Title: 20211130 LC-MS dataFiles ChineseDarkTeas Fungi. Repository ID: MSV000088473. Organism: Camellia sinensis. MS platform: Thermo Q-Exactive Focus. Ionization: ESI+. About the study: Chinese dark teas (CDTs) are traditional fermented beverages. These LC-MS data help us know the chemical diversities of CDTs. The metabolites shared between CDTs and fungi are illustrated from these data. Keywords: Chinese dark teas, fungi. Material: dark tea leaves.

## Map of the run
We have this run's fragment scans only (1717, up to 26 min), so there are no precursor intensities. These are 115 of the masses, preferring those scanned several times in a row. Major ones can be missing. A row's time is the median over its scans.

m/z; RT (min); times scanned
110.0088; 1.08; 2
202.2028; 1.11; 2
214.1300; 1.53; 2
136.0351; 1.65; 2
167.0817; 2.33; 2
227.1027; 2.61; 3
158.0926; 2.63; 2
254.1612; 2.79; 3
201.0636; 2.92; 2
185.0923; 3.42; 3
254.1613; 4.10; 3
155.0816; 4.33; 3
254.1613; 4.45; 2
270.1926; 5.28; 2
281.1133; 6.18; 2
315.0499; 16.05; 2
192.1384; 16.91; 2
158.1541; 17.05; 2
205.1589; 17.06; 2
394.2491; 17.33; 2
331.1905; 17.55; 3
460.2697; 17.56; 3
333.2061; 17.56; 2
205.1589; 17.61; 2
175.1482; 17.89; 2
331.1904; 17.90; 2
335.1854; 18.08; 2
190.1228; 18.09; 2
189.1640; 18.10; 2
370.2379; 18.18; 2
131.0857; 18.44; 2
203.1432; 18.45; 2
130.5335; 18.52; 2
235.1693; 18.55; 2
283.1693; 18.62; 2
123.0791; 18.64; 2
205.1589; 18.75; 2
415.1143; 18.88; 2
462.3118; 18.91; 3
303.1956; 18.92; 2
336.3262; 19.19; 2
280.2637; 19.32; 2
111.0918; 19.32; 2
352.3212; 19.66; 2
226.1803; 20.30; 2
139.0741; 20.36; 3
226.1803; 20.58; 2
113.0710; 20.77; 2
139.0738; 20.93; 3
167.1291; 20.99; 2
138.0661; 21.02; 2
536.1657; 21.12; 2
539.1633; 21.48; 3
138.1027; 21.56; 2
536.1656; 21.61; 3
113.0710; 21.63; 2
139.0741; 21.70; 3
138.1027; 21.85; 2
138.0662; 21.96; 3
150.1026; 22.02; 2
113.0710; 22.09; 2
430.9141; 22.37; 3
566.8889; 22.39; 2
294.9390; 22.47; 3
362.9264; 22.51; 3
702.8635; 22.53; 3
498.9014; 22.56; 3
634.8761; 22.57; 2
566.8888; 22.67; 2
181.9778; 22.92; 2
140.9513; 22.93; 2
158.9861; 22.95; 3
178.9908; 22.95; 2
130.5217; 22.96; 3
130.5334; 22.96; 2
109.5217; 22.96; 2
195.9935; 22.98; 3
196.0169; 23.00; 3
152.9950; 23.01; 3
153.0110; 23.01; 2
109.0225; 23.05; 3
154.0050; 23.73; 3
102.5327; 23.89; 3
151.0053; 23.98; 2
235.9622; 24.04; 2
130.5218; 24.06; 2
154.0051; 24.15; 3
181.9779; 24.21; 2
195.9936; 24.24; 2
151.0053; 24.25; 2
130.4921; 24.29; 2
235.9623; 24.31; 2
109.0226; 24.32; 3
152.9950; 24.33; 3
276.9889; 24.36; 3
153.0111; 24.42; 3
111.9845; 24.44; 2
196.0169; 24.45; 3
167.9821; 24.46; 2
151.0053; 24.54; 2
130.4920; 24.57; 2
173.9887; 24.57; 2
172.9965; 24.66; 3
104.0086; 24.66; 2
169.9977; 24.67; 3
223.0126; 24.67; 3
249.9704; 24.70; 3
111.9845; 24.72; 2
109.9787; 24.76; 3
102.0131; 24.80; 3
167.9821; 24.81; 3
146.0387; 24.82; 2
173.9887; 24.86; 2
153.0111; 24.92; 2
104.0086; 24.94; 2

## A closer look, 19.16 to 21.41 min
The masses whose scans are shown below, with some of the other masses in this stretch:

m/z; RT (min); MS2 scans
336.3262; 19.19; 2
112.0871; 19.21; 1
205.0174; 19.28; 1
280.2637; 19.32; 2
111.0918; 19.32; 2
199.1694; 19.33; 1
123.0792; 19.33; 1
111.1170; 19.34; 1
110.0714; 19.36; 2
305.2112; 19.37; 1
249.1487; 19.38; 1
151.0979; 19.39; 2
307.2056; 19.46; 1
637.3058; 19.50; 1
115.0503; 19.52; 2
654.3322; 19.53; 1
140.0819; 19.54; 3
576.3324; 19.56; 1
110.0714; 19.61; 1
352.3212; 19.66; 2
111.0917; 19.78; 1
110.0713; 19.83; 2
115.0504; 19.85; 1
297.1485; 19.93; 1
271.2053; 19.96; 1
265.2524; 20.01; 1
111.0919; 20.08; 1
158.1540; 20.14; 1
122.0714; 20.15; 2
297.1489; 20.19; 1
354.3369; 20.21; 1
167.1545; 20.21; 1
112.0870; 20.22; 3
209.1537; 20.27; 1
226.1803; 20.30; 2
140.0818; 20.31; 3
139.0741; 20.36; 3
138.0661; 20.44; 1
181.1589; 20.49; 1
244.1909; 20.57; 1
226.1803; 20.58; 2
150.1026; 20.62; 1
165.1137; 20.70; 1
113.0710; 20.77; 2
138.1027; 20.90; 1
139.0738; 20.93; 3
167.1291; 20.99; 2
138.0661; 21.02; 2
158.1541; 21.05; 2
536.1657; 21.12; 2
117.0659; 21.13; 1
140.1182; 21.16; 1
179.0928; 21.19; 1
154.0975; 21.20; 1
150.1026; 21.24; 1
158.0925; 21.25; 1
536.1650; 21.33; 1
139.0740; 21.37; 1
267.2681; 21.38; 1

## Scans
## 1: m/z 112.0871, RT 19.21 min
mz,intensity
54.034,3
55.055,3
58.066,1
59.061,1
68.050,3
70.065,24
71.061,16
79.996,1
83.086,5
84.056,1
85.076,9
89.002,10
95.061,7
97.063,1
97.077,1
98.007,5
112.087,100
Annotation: Composition C5H10N3+; not identified further. Likely class: Azoles.
Peak formulas, by exact mass:
- 54.034 C3H4N+ (C2H6N2 lost)
- 55.055 C4H7+ (CH3N3 lost)
- 58.066 C3H8N+ (C2H2N2 lost)
- 68.050 C4H6N+ (CH4N2 lost)
- 70.065 C4H8N+ (CH2N2 lost)
- 71.061 C3H7N2+ (C2H3N lost)
- 84.056 C3H6N3+ (C2H4 lost)
- 85.076 C4H9N2+ (HCN lost)
- 95.061 C5H7N2+ (NH3 lost)
- 112.087 C5H10N3+ (precursor)

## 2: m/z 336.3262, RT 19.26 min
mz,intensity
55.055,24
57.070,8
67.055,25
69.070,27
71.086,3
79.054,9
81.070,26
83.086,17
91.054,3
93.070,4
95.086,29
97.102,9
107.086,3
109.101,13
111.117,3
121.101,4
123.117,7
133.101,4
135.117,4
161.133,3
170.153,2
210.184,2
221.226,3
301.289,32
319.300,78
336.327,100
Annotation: Composition C22H42NO+; not identified further.
Peak formulas, by exact mass:
- 55.055 C4H7+
- 57.070 C4H9+
- 67.055 C5H7+
- 69.070 C5H9+
- 79.054 C6H7+
- 81.070 C6H9+
- 83.086 C6H11+
- 91.054 C7H7+
- 93.070 C7H9+
- 95.086 C7H11+
- 97.102 C7H13+
- 107.086 C8H11+
- 109.101 C8H13+
- 111.117 C8H15+
- 121.101 C9H13+
- 123.117 C9H15+
- 133.101 C10H13+
- 135.117 C10H15+
- 301.289 C22H37+ (H2O + NH3 lost)
- 319.300 C22H39O+ (NH3 lost)
- 336.327 C22H42NO+ (precursor)

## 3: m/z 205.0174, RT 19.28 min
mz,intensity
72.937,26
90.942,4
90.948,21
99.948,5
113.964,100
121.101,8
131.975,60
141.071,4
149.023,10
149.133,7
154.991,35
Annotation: Likely inorganic or metal-containing ion.

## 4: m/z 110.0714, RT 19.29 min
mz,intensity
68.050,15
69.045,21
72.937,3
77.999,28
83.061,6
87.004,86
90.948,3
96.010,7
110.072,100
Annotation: Ion C5H8N3+, likely [M+H]+ of C5H7N3; structure open.

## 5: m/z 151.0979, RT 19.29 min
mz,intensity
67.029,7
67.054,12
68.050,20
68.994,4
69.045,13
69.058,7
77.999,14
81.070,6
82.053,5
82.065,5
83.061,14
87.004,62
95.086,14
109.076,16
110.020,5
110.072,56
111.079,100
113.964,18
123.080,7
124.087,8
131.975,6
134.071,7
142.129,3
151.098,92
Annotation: Composition C7H11N4+; not identified further.
Peak formulas, by exact mass:
- 67.029 C3H3N2+ (C4H8N2 lost)
- 67.054 C5H7+ (C2H4N4 lost)
- 68.050 C4H6N+ (C3H5N3 lost)
- 69.045 C3H5N2+ (C4H6N2 lost)
- 82.065 C5H8N+ (C2H3N3 lost)
- 83.061 C4H7N2+ (C3H4N2 lost)
- 109.076 C6H9N2+ (CH2N2 lost)
- 110.072 C5H8N3+ (C2H3N lost)
- 124.087 C6H10N3+ (HCN lost)
- 134.071 C7H8N3+ (NH3 lost)
- 151.098 C7H11N4+ (precursor)

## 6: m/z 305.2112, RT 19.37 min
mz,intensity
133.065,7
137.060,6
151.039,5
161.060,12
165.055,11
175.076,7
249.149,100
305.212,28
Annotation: Formula C19H28O3, ion [M+H]+. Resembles Flavoglaucin (CCCCCCCc1c(O)cc(CC=C(C)C)c(O)c1C=O) but not peak for peak; possibly an isomer. Ambiguous: CCCC=CCCc1c(O)cc(CCC(C)C)c(O)c1C=O fits too. (Lipids and lipid-like molecules / Prenol lipids).
Peak formulas, by exact mass:
- 133.065 C9H9O+
- 137.060 C8H9O2+
- 151.039 C8H7O3+
- 161.060 C10H9O2+
- 165.055 C9H9O3+
- 175.076 C11H11O2+
- 249.149 C15H21O3+ (C4H8 lost)
- 305.212 C19H29O3+ (precursor)

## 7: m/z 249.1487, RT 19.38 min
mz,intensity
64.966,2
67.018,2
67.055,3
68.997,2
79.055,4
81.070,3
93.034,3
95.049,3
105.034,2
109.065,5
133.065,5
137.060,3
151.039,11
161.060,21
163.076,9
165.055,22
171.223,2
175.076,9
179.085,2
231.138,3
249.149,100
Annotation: Composition C15H21O3+; not identified further.
Peak formulas, by exact mass:
- 67.018 C4H3O+
- 67.055 C5H7+
- 68.997 C3HO2+
- 79.055 C6H7+
- 81.070 C6H9+
- 93.034 C6H5O+
- 95.049 C6H7O+
- 105.034 C7H5O+
- 109.065 C7H9O+
- 133.065 C9H9O+
- 137.060 C8H9O2+
- 151.039 C8H7O3+ (C7H14 lost)
- 161.060 C10H9O2+ (C5H12O lost)
- 163.076 C10H11O2+ (C5H10O lost)
- 165.055 C9H9O3+ (C6H12 lost)
- 175.076 C11H11O2+ (C4H10O lost)
- 231.138 C15H19O2+ (H2O lost)
- 249.149 C15H21O3+ (precursor)

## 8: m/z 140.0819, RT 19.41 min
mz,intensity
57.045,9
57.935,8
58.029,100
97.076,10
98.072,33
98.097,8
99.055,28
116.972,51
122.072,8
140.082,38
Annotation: Ion C6H10N3O+, likely [M+H]+ of C6H9N3O; structure open.
Peak formulas, by exact mass:
- 57.045 C2H5N2+ (C4H5NO lost)
- 58.029 C2H4NO+ (C4H6N2 lost)
- 97.076 C5H9N2+ (HNCO lost)
- 98.072 C4H8N3+ (C2H2O lost)
- 99.055 C4H7N2O+ (C2H3N lost)
- 122.072 C6H8N3+ (H2O lost)
- 140.082 C6H10N3O+ (precursor)
Ranked candidates for C6H9N3O [M+H]+:
- 2-methoxy-4,6-dimethyl-1,3,5-triazine, COc1nc(C)nc(C)n1: 15%
- something else: 85%

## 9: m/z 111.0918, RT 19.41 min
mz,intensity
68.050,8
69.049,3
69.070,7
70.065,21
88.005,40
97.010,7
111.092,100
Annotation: Composition C6H11N2+; not identified further.

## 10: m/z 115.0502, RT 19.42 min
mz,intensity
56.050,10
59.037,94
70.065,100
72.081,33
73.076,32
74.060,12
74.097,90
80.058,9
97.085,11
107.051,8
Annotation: Best ion formula, uncertain: C4H7N2O2+.

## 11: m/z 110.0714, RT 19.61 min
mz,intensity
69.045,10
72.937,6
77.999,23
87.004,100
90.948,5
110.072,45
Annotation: Ion C5H8N3+, likely [M+H]+ of C5H7N3; structure open. Much of the strong signal is not assigned to this ion.

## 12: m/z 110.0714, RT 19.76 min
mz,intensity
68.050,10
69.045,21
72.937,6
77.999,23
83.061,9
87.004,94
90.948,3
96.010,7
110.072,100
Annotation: Ion C5H8N3+, likely [M+H]+ of C5H7N3; structure open.

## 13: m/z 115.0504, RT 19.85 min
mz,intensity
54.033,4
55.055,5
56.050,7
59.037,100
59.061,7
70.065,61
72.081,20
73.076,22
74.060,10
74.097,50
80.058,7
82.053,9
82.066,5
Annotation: Best ion formula, uncertain: C4H7N2O2+.

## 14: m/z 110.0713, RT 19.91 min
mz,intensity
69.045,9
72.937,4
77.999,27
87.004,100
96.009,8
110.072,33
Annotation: Ion C5H8N3+, likely [M+H]+ of C5H7N3; structure open. Much of the strong signal is not assigned to this ion.

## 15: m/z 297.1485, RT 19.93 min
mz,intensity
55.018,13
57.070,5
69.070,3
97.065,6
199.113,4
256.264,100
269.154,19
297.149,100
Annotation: Losses from the precursor: CO to 269.154. Fragments with one fitting formula: 97.065 C6H9O+, 57.070 C4H9+, 55.018 C3H3O+. No formula scored well. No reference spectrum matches.

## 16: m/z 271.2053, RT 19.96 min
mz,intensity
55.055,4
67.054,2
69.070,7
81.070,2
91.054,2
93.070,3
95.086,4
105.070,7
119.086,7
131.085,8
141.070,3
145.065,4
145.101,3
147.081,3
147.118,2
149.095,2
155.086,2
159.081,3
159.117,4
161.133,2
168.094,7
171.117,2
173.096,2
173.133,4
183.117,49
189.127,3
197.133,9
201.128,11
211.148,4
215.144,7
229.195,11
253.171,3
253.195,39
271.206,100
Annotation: The ion is best explained as C19H27O+.
Peak formulas, by exact mass:
- 55.055 C4H7+
- 69.070 C5H9+
- 81.070 C6H9+
- 91.054 C7H7+
- 93.070 C7H9+
- 95.086 C7H11+
- 105.070 C8H9+
- 119.086 C9H11+
- 131.085 C10H11+
- 141.070 C11H9+
- 145.065 C10H9O+
- 145.101 C11H13+
- 147.081 C10H11O+
- 147.118 C11H15+
- 155.086 C12H11+
- 159.081 C11H11O+
- 159.117 C12H15+
- 161.133 C12H17+
- 168.094 C13H12+•
- 171.117 C13H15+
- 173.133 C13H17+ (C6H10O lost)
- 183.117 C14H15+ (C5H12O lost)
- 189.127 C13H17O+ (C6H10 lost)
- 197.133 C15H17+ (C4H10O lost)
- 201.128 C14H17O+ (C5H10 lost)
- 211.148 C16H19+ (C3H8O lost)
- 215.144 C15H19O+ (C4H8 lost)
- 229.195 C17H25+ (C2H2O lost)
- 253.195 C19H25+ (H2O lost)
- 271.206 C19H27O+ (precursor)

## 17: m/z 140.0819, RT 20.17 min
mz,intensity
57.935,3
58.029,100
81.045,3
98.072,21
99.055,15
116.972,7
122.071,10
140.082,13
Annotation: Composition C6H10N3O+; not identified further.
Peak formulas, by exact mass:
- 58.029 C2H4NO+ (C4H6N2 lost)
- 98.072 C4H8N3+ (C2H2O lost)
- 99.055 C4H7N2O+ (C2H3N lost)
- 122.071 C6H8N3+ (H2O lost)
- 140.082 C6H10N3O+ (precursor)

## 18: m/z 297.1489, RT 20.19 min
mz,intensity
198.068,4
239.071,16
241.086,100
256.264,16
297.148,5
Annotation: Best ion formula, uncertain: C19H21O3+.
Peak formulas, by exact mass:
- 239.071 C15H11O3+ (C4H10 lost)
- 241.086 C15H13O3+ (C4H8 lost)
- 297.148 C19H21O3+ (precursor)

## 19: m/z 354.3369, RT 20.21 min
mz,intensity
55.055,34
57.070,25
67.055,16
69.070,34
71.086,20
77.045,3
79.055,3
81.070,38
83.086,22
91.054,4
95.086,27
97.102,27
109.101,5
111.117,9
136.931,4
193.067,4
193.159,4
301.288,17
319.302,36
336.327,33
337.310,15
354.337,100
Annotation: Composition C22H44NO2+; not identified further.
Peak formulas, by exact mass:
- 55.055 C4H7+
- 57.070 C4H9+
- 67.055 C5H7+
- 69.070 C5H9+
- 71.086 C5H11+
- 79.055 C6H7+
- 81.070 C6H9+
- 83.086 C6H11+
- 91.054 C7H7+
- 95.086 C7H11+
- 97.102 C7H13+
- 109.101 C8H13+
- 111.117 C8H15+
- 193.159 C13H21O+
- 336.327 C22H42NO+ (H2O lost)
- 337.310 C22H41O2+ (NH3 lost)
- 354.337 C22H44NO2+ (precursor)

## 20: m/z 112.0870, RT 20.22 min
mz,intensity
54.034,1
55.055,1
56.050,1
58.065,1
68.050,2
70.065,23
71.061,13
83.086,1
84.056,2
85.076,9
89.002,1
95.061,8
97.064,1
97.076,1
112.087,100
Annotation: Composition C5H10N3+; not identified further.
Peak formulas, by exact mass:
- 54.034 C3H4N+ (C2H6N2 lost)
- 55.055 C4H7+ (CH3N3 lost)
- 56.050 C3H6N+ (C2H4N2 lost)
- 58.065 C3H8N+ (C2H2N2 lost)
- 68.050 C4H6N+ (CH4N2 lost)
- 70.065 C4H8N+ (CH2N2 lost)
- 71.061 C3H7N2+ (C2H3N lost)
- 84.056 C3H6N3+ (C2H4 lost)
- 85.076 C4H9N2+ (HCN lost)
- 95.061 C5H7N2+ (NH3 lost)
- 112.087 C5H10N3+ (precursor)

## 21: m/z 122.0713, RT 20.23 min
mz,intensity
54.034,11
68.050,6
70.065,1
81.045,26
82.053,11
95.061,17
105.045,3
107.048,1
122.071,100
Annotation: Composition C6H8N3+; not identified further.
Peak formulas, by exact mass:
- 54.034 C3H4N+ (C3H4N2 lost)
- 68.050 C4H6N+ (C2H2N2 lost)
- 81.045 C4H5N2+ (C2H3N lost)
- 95.061 C5H7N2+ (HCN lost)
- 105.045 C6H5N2+ (NH3 lost)
- 122.071 C6H8N3+ (precursor)

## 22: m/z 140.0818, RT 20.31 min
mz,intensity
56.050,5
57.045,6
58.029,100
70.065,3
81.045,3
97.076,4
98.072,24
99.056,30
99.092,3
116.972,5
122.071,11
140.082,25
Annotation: Composition C6H10N3O+; not identified further.
Peak formulas, by exact mass:
- 56.050 C3H6N+ (C3H4N2O lost)
- 57.045 C2H5N2+ (C4H5NO lost)
- 58.029 C2H4NO+ (C4H6N2 lost)
- 98.072 C4H8N3+ (C2H2O lost)
- 99.056 C4H7N2O+ (C2H3N lost)
- 122.071 C6H8N3+ (H2O lost)
- 140.082 C6H10N3O+ (precursor)

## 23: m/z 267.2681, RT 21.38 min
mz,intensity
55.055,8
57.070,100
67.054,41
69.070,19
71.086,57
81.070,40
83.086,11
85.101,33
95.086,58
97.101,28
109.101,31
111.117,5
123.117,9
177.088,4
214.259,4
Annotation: Composition C18H35O+; not identified further. Likely class: Fatty Acyls.
Peak formulas, by exact mass:
- 55.055 C4H7+
- 57.070 C4H9+
- 67.054 C5H7+
- 69.070 C5H9+
- 71.086 C5H11+
- 81.070 C6H9+
- 83.086 C6H11+
- 85.101 C6H13+
- 95.086 C7H11+
- 97.101 C7H13+
- 109.101 C8H13+
- 111.117 C8H15+
- 123.117 C9H15+

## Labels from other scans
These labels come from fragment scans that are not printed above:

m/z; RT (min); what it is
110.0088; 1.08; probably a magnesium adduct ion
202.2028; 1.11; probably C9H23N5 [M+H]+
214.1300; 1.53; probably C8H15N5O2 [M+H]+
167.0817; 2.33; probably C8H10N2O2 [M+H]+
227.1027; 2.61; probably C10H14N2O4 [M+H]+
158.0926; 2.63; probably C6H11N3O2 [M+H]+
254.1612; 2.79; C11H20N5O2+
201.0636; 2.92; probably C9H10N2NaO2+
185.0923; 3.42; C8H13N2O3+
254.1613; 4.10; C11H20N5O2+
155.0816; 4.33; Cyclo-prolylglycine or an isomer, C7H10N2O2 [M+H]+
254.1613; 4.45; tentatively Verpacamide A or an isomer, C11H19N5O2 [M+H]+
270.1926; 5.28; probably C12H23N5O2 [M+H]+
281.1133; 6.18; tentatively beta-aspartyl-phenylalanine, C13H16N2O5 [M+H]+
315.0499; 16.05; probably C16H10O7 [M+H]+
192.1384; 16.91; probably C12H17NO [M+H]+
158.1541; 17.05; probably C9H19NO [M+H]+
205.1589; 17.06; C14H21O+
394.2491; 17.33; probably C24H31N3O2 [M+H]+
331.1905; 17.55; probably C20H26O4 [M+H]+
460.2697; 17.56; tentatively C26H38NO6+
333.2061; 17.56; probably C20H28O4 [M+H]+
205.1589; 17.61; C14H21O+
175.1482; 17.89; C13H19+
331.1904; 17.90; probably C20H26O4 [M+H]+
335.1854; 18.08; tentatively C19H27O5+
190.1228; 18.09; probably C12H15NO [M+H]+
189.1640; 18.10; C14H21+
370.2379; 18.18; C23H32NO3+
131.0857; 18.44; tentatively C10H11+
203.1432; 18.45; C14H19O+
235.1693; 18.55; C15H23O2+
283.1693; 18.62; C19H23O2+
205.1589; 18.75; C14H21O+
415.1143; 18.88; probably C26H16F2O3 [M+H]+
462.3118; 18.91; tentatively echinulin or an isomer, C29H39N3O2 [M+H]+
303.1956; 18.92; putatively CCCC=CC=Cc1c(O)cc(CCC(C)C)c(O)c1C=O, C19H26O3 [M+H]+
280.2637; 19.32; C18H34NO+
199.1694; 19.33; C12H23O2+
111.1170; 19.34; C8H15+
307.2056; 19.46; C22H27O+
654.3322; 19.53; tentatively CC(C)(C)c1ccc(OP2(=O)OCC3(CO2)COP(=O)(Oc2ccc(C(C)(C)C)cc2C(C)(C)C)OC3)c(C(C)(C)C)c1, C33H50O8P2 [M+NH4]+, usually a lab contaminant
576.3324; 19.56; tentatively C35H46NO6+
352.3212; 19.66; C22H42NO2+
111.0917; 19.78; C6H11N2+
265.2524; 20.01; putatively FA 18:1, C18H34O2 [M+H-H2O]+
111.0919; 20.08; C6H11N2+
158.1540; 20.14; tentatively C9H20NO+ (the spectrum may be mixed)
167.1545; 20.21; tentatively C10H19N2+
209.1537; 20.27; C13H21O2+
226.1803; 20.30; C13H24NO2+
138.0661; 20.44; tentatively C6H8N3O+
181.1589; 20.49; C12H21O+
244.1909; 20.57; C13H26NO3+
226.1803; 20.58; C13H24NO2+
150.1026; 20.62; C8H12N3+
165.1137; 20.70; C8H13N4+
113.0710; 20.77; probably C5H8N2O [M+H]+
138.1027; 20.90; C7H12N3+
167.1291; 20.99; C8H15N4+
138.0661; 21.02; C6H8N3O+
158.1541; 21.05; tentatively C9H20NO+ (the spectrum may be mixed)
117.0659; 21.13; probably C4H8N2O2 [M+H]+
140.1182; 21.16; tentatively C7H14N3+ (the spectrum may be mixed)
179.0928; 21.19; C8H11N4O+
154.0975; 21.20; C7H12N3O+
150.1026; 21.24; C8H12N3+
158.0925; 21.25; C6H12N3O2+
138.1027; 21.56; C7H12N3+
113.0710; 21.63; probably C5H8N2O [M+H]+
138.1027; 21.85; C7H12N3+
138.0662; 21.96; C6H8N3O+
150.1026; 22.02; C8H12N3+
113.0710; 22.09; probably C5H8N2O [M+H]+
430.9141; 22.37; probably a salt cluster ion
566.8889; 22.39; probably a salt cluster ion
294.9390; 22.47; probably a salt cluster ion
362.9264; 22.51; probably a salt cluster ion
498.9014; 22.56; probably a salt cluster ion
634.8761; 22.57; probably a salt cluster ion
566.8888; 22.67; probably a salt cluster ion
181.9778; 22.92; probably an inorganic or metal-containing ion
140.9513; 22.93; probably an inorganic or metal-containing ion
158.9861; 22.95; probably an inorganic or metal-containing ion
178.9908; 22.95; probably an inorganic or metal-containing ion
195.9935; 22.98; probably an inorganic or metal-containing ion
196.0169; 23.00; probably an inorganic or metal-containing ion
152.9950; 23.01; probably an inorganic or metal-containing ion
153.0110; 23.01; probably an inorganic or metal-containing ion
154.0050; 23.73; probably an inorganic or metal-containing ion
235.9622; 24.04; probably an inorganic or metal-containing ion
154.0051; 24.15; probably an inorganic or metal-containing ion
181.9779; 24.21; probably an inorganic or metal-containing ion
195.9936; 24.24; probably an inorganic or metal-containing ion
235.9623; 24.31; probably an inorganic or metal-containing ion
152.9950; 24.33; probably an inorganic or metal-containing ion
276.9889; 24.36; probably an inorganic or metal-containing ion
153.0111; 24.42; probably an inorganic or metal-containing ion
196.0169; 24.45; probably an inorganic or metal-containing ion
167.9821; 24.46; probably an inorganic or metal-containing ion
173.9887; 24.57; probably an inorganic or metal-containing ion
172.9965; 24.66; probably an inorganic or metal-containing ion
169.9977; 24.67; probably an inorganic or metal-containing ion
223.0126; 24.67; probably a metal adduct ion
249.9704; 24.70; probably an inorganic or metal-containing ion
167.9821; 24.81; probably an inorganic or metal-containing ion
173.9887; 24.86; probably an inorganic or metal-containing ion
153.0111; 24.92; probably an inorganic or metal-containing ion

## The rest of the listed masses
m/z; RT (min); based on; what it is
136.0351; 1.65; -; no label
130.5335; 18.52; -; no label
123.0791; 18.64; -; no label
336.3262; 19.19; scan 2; C22H42NO+
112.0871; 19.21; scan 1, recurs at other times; C5H10N3+ (perhaps background, or a peak's tail)
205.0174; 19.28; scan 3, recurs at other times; probably an inorganic or metal-containing ion (perhaps background, or a peak's tail)
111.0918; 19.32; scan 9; probably C6H11N2+
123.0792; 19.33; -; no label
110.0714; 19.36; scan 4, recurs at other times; probably C5H7N3 [M+H]+ (perhaps background, or a peak's tail)
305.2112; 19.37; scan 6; tentatively Flavoglaucin or an isomer, C19H28O3 [M+H]+
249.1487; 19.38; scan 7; C15H21O3+
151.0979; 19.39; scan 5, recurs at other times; C7H11N4+ (perhaps background, or a peak's tail)
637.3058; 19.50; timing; probably [M+H]+ of the molecule that gives 654.3322 (C33H50O8P2), usually a lab contaminant
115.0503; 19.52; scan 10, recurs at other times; tentatively C4H7N2O2+ (perhaps background, or a peak's tail)
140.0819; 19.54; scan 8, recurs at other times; probably C6H9N3O [M+H]+ (perhaps background, or a peak's tail)
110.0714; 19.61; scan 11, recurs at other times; probably C5H7N3 [M+H]+ (the spectrum may be mixed) (perhaps background, or a peak's tail)
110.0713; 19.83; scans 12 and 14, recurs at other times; probably C5H7N3 [M+H]+ (perhaps background, or a peak's tail)
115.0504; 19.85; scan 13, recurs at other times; tentatively C4H7N2O2+ (perhaps background, or a peak's tail)
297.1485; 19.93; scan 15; no label
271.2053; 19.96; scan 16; C19H27O+
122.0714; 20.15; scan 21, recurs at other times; C6H8N3+ (perhaps background, or a peak's tail)
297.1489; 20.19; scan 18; tentatively C19H21O3+
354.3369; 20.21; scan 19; C22H44NO2+
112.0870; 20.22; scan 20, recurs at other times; C5H10N3+ (perhaps background, or a peak's tail)
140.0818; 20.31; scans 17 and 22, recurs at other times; C6H10N3O+ (perhaps background, or a peak's tail)
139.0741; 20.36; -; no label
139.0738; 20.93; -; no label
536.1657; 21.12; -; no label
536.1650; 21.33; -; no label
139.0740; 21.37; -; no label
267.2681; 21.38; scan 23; C18H35O+
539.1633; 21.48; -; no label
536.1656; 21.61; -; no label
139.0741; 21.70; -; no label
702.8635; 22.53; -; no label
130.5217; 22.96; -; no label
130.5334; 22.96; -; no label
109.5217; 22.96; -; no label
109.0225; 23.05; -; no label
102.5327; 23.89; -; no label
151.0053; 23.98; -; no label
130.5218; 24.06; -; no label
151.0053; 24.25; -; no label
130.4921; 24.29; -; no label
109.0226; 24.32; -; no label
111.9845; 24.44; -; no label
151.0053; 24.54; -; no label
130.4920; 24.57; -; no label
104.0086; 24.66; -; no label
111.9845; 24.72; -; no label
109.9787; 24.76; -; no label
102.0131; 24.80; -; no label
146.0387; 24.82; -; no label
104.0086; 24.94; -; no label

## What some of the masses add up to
- At 19.53 min, 2 masses probably come from one molecule, tentatively CC(C)(C)c1ccc(OP2(=O)OCC3(CO2)COP(=O)(Oc2ccc(C(C)(C)C)cc2C(C)(C)C)OC3)c(C(C)(C)C)c1 (C33H50O8P2), usually a lab contaminant: 654.3322 [M+NH4]+ and 637.3058 [M+H]+.